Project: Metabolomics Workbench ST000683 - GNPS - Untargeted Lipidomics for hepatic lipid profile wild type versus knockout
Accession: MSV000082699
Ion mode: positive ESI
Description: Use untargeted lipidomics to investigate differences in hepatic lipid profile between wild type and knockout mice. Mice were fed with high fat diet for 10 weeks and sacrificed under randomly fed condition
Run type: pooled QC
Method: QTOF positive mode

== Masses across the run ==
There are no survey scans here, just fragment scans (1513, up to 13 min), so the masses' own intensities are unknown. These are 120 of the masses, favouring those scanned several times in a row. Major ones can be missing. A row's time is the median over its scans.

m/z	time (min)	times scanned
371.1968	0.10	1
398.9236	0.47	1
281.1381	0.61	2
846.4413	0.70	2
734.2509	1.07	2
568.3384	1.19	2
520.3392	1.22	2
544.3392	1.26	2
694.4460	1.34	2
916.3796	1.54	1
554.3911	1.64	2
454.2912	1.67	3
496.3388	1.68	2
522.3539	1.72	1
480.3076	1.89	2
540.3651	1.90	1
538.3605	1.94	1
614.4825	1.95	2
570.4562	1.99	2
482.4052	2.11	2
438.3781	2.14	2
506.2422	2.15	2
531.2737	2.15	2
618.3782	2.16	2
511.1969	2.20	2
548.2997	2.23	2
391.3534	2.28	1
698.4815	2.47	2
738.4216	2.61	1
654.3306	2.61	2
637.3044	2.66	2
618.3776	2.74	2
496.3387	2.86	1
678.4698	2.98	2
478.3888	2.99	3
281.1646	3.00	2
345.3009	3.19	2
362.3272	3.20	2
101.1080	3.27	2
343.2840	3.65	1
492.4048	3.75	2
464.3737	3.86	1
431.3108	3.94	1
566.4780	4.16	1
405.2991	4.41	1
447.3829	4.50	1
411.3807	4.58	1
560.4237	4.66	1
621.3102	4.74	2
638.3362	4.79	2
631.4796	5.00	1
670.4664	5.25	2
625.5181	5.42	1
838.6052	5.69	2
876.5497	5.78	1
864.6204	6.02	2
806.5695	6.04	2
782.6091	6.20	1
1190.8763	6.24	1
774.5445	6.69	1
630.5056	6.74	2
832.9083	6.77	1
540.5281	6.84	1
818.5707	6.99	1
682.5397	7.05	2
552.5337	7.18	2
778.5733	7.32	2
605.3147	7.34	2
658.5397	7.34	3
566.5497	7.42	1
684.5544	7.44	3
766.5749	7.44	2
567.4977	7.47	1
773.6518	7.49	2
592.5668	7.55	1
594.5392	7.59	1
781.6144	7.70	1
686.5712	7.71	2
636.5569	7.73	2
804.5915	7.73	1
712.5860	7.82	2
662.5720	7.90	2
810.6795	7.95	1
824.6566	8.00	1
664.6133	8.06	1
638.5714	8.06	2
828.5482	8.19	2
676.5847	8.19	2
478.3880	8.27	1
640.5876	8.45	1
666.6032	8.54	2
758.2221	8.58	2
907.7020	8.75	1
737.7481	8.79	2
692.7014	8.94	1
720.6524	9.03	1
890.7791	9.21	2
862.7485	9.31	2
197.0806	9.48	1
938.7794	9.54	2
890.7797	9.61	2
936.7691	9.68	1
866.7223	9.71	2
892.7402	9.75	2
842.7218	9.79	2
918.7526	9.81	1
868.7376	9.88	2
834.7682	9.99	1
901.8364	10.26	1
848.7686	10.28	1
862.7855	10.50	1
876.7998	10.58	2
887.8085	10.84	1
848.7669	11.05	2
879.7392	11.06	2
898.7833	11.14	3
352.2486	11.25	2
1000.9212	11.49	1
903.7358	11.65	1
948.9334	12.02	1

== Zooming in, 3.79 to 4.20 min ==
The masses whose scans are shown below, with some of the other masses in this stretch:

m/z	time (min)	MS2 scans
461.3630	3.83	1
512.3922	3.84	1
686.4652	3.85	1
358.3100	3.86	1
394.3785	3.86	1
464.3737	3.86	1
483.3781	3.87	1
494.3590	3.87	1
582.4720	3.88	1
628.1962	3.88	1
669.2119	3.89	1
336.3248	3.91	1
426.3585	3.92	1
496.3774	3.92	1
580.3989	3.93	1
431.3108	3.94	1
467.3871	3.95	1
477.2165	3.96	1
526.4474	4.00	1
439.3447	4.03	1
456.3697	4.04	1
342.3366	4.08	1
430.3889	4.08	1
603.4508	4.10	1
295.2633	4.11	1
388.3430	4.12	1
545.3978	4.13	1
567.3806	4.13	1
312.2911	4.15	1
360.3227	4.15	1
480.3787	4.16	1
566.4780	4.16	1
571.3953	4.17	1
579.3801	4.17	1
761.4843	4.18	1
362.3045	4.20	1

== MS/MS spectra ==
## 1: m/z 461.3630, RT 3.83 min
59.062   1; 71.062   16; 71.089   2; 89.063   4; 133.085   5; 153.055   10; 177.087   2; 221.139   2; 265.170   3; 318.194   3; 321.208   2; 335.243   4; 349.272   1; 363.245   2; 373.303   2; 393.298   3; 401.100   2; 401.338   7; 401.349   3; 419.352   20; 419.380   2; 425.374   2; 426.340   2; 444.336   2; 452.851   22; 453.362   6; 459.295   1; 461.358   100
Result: Precursor loses NH3 to 444.336, C2H2O to 419.352. By mass alone: 59.062 C2H7N2+.

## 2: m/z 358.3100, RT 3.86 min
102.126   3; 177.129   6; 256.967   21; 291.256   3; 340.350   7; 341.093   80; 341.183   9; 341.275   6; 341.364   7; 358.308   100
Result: Ion formula C22H41NNaO+; adduct and structure open. Another ion of the same compound would help confirm this.

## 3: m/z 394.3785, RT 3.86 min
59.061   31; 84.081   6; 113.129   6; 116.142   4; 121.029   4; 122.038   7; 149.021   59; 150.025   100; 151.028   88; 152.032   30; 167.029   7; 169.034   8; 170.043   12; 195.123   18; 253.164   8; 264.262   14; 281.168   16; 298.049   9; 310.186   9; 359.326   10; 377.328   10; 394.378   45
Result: By mass alone: 84.081 C5H10N+, 59.061 C2H7N2+.

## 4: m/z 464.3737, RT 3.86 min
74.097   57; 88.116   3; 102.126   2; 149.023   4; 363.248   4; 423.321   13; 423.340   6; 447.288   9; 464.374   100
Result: Ranked ion formulas (unconfirmed): C28H50NO4+ 0.34. By mass alone: 74.097 C4H12N+.

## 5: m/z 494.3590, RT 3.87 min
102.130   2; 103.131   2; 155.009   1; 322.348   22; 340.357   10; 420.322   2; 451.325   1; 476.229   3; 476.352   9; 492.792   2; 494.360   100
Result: Probably LPE O-20:1, C25H52NO6P, as [M+H]+.
Annotated peaks: m/z 494.360 C25H53NO6P+ (precursor) | m/z 476.352 C25H51NO5P+ (loss of H2O) | m/z 420.322 C22H47NO4P+ (loss of C3H6O2) | m/z 340.357 C22H46NO+ | m/z 322.348 C22H44N+

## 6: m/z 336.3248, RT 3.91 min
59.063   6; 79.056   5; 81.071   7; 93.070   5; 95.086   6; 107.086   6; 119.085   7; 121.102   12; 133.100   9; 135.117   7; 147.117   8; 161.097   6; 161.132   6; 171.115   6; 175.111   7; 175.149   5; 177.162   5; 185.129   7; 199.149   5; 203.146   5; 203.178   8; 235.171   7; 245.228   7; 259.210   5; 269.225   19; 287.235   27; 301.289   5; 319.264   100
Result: Best ion formula, uncertain: C22H42NO+. This scan alone may not settle the call.

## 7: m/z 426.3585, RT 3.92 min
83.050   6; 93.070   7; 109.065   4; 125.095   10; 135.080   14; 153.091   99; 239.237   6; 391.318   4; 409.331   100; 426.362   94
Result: Best ion formula, uncertain: C25H48NO4+.
Annotated peaks: m/z 426.362 C25H48NO4+ (precursor) | m/z 409.331 C25H45O4+ (loss of NH3) | m/z 239.237 C16H31O+ | m/z 153.091 C9H13O2+ | m/z 135.080 C9H11O+ | m/z 125.095 C8H13O+ | m/z 109.065 C7H9O+ | m/z 93.070 C7H9+ | m/z 83.050 C5H7O+

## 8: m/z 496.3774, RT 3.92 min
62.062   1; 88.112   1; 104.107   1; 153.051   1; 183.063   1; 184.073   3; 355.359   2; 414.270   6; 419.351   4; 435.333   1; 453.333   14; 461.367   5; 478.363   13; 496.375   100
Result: Ion formula C25H55NO6P+; adduct and structure open. Class: Glycerophospholipids.
Annotated peaks: m/z 496.375 C25H55NO6P+ (precursor) | m/z 478.363 C25H53NO5P+ (loss of H2O) | m/z 453.333 C23H50O6P+ (loss of C2H5N) | m/z 355.359 C23H47O2+ | m/z 184.073 C5H15NO4P+ | m/z 104.107 C5H14NO+ | m/z 88.112 C5H14N+

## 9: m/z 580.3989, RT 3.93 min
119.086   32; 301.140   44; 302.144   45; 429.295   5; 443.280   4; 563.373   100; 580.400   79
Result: Ranked ion formulas (unconfirmed): C29H59NO8P+ 0.41; C28H58N3O7S+ 0.09. Precursor loses NH3 to 563.373. By mass alone: 119.086 C9H11+.

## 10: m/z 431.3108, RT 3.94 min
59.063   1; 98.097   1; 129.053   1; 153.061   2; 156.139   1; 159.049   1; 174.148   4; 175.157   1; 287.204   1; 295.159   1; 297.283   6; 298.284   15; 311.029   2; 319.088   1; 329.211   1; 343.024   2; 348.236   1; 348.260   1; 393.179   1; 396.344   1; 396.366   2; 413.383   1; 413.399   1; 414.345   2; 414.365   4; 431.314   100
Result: Best ion formula, uncertain: C25H44NaO4+. Another ion of the same compound would help confirm this.

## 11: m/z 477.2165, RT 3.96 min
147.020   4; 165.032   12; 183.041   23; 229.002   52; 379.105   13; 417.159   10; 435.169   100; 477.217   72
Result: Best ion formula, uncertain: C22H39O7P2+.
Annotated peaks: m/z 477.217 C22H39O7P2+ (precursor) | m/z 435.169 C19H33O7P2+ (loss of C3H6) | m/z 417.159 C19H31O6P2+ (loss of C3H8O) | m/z 379.105 C15H25O7P2+ (loss of C7H14) | m/z 229.002 C5H11O6P2+ | m/z 165.032 C5H10O4P+ | m/z 147.020 C5H8O3P+

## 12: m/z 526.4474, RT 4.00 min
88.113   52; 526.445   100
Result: Ranked ion formulas (unconfirmed): C31H60NO5+ 0.46. By mass alone: 88.113 C5H14N+.

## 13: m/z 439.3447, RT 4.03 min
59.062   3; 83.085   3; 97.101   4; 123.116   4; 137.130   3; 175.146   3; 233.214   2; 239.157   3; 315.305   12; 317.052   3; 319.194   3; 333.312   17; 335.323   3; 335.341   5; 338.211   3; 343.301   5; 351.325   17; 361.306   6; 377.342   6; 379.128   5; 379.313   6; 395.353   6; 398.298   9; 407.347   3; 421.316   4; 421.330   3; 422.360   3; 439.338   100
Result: Best ion formula, uncertain: C26H47O5+. This scan alone may not settle the call.

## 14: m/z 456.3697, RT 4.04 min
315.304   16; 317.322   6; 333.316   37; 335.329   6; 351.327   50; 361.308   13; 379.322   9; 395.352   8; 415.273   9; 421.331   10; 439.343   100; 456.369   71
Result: C26H50NO5+; most likely C26H46O5 as [M+NH4]+. No structure assigned. Class: Fatty Acyls.
Annotated peaks: m/z 456.369 C26H50NO5+ (precursor) | m/z 439.343 C26H47O5+ (loss of NH3) | m/z 421.331 C26H45O4+ (loss of H2O + NH3) | m/z 395.352 C25H47O3+ (loss of CH3NO2) | m/z 379.322 C24H43O3+ (loss of C2H7NO2) | m/z 361.308 C24H41O2+ | m/z 351.327 C23H43O2+ | m/z 335.329 C23H43O+ | m/z 333.316 C23H41O+ | m/z 317.322 C23H41+ | m/z 315.304 C23H39+
Candidates for C26H46O5 [M+NH4]+, with the chance of each: CCCCCCCCCCCCCCCCCC=C1CC(CO)(COC(C)=O)OC1=O, p=0.46 | none of these, p=0.54

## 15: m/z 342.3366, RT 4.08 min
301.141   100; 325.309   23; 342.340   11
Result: Best ion formula, uncertain: C21H44NO2+. Some main peaks are unassigned, so the spectrum may be mixed.

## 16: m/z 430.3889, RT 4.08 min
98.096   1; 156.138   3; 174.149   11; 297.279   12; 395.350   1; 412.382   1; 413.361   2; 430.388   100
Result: Ion formula C25H52NO4+; adduct and structure open.
Annotated peaks: m/z 430.388 C25H52NO4+ (precursor) | m/z 413.361 C25H49O4+ (loss of NH3) | m/z 412.382 C25H50NO3+ (loss of H2O) | m/z 395.350 C25H47O3+ (loss of H2O + NH3) | m/z 297.279 C19H37O2+ | m/z 174.149 C9H20NO2+ | m/z 156.138 C9H18NO+ | m/z 98.096 C6H12N+

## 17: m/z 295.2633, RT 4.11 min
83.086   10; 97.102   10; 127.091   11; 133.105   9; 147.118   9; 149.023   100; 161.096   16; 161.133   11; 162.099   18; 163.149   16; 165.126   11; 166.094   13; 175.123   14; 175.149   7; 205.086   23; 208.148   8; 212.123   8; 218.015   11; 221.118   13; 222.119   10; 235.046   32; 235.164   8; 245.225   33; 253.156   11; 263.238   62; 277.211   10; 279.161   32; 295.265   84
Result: Best ion formula, uncertain: C19H35O2+.

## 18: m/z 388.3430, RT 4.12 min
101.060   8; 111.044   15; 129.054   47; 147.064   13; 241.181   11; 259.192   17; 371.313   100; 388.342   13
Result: Likely Di(2-ethylhexyl) adipate, CCCCC(CC)COC(=O)CCCCC(=O)OCC(CC)CCCC (C22H42O4, [M+NH4]+). Class: Fatty Acyls.
Annotated peaks: m/z 388.342 C22H46NO4+ (precursor) | m/z 371.313 C22H43O4+ (loss of NH3) | m/z 259.192 C14H27O4+ from *OC(=O)CCCCC(=O)OCC(CC)CCCC | m/z 147.064 C6H11O4+ | m/z 129.054 C6H9O3+ | m/z 111.044 C6H7O2+ | m/z 101.060 C5H9O2+
Candidates for C22H42O4 [M+NH4]+, with the chance of each: Di(2-ethylhexyl) adipate, CCCCC(CC)COC(=O)CCCCC(=O)OCC(CC)CCCC, p=0.85 | Dioctyl adipate, CCCCCCCCOC(=O)CCCCC(=O)OCCCCCCCC, p=0.07 | none of these, p=0.08

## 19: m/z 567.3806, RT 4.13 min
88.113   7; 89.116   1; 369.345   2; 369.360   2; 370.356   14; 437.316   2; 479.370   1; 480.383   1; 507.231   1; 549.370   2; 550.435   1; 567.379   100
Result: C29H56N2NaO5S+; most likely C29H56N2O5S as [M+Na]+. No structure assigned. Class: Fatty Acyls. Another ion of the same compound would help confirm this.
Annotated peaks: m/z 567.379 C29H56N2NaO5S+ (precursor) | m/z 549.370 C29H54N2NaO4S+ (loss of H2O) | m/z 480.383 C27H55NNaO2S+ (loss of C2HNO3) | m/z 369.345 C22H45N2O2+ | m/z 88.113 C5H14N+

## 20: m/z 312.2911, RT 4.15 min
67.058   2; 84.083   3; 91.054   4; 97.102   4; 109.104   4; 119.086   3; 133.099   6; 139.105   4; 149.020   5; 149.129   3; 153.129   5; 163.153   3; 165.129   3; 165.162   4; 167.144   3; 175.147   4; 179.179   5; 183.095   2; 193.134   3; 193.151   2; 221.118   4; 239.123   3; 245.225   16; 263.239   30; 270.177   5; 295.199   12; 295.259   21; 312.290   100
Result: Best ion formula, uncertain: C19H38NO2+.

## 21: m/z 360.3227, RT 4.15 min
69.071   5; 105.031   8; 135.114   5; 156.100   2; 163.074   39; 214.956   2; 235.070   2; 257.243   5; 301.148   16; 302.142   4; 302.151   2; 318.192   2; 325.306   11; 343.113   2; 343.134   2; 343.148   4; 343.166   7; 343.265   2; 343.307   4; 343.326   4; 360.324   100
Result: Ion formula C22H43NNaO+; adduct and structure open. Another ion of the same compound would help confirm this.

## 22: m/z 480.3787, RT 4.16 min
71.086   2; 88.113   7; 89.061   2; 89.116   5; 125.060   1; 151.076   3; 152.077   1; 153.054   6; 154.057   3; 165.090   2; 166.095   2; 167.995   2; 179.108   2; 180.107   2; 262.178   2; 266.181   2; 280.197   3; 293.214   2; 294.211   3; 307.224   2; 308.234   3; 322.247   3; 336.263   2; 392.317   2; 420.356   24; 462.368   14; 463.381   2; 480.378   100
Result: Ranked ion formulas (unconfirmed): C27H50N3O4+ 0.72. Top candidate: [M+H]+ of C27H49N3O4. Assuming C27H50N3O4+: fragment formulas: 462.368 C27H48N3O3+, 420.356 C25H46N3O2+, 392.317 C24H42NO3+, 336.263 C19H34N3O2+, 322.247 C18H32N3O2+, 308.234 C17H30N3O2+, 179.108 C11H15O2+, 165.090 C10H13O2+, 153.054 C8H9O3+, 151.076 C9H11O2+, 125.060 C7H9O2+, 88.113 C5H14N+, 71.086 C5H11+. Precursor loses H2O to 462.368, C2H4O2 to 420.356.

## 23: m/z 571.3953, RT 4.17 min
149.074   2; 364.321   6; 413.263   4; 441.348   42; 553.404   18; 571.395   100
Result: Best ion formula, uncertain: C33H56NaO6+. Another ion of the same compound would help confirm this.
Annotated peaks: m/z 571.395 C33H56NaO6+ (precursor) | m/z 413.263 C24H38NaO4+

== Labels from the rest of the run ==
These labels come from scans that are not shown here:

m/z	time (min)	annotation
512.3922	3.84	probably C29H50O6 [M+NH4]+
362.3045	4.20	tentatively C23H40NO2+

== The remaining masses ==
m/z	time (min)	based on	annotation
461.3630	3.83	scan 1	unlabelled
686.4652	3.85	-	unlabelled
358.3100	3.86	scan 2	probably C22H41NNaO+
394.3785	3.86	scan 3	unlabelled
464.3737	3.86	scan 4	unlabelled
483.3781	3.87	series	likely an ethoxylated polymer, one of a series with steps of C2H4O
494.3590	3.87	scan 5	likely LPE O-20:1, C25H52NO6P [M+H]+
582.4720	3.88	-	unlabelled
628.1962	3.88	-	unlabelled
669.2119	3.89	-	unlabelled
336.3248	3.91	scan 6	tentatively C22H42NO+
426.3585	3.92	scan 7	tentatively C25H48NO4+
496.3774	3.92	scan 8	C25H55NO6P+
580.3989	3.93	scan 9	unlabelled
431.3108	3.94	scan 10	tentatively C25H44NaO4+
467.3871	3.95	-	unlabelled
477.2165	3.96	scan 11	tentatively C22H39O7P2+
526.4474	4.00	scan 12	unlabelled
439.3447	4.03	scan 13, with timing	probably [M+H]+ of the molecule that gives 456.3697 (C26H46O5)
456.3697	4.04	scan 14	probably C26H46O5 [M+NH4]+
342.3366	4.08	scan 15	tentatively C21H44NO2+ (the spectrum may be mixed)
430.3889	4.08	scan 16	C25H52NO4+
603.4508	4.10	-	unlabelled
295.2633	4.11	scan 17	tentatively C19H35O2+
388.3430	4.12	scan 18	likely Di(2-ethylhexyl) adipate, C22H42O4 [M+NH4]+, usually a lab contaminant
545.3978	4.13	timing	probably [M+H]+ of the molecule that gives 567.3806 (C29H56N2O5S)
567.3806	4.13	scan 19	probably C29H56N2O5S [M+Na]+
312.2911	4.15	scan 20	tentatively C19H38NO2+
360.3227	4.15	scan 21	probably C22H43NNaO+
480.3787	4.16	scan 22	unlabelled
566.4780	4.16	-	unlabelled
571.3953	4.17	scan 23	tentatively C33H56NaO6+
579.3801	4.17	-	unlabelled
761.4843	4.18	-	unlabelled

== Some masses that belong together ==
- At 4.04 min, 2 masses probably come from one molecule, C26H46O5: 456.3697 [M+NH4]+ and 439.3447 [M+H]+.
- At 4.13 min, 2 masses probably come from one molecule, C29H56N2O5S: 567.3806 [M+Na]+ and 545.3978 [M+H]+.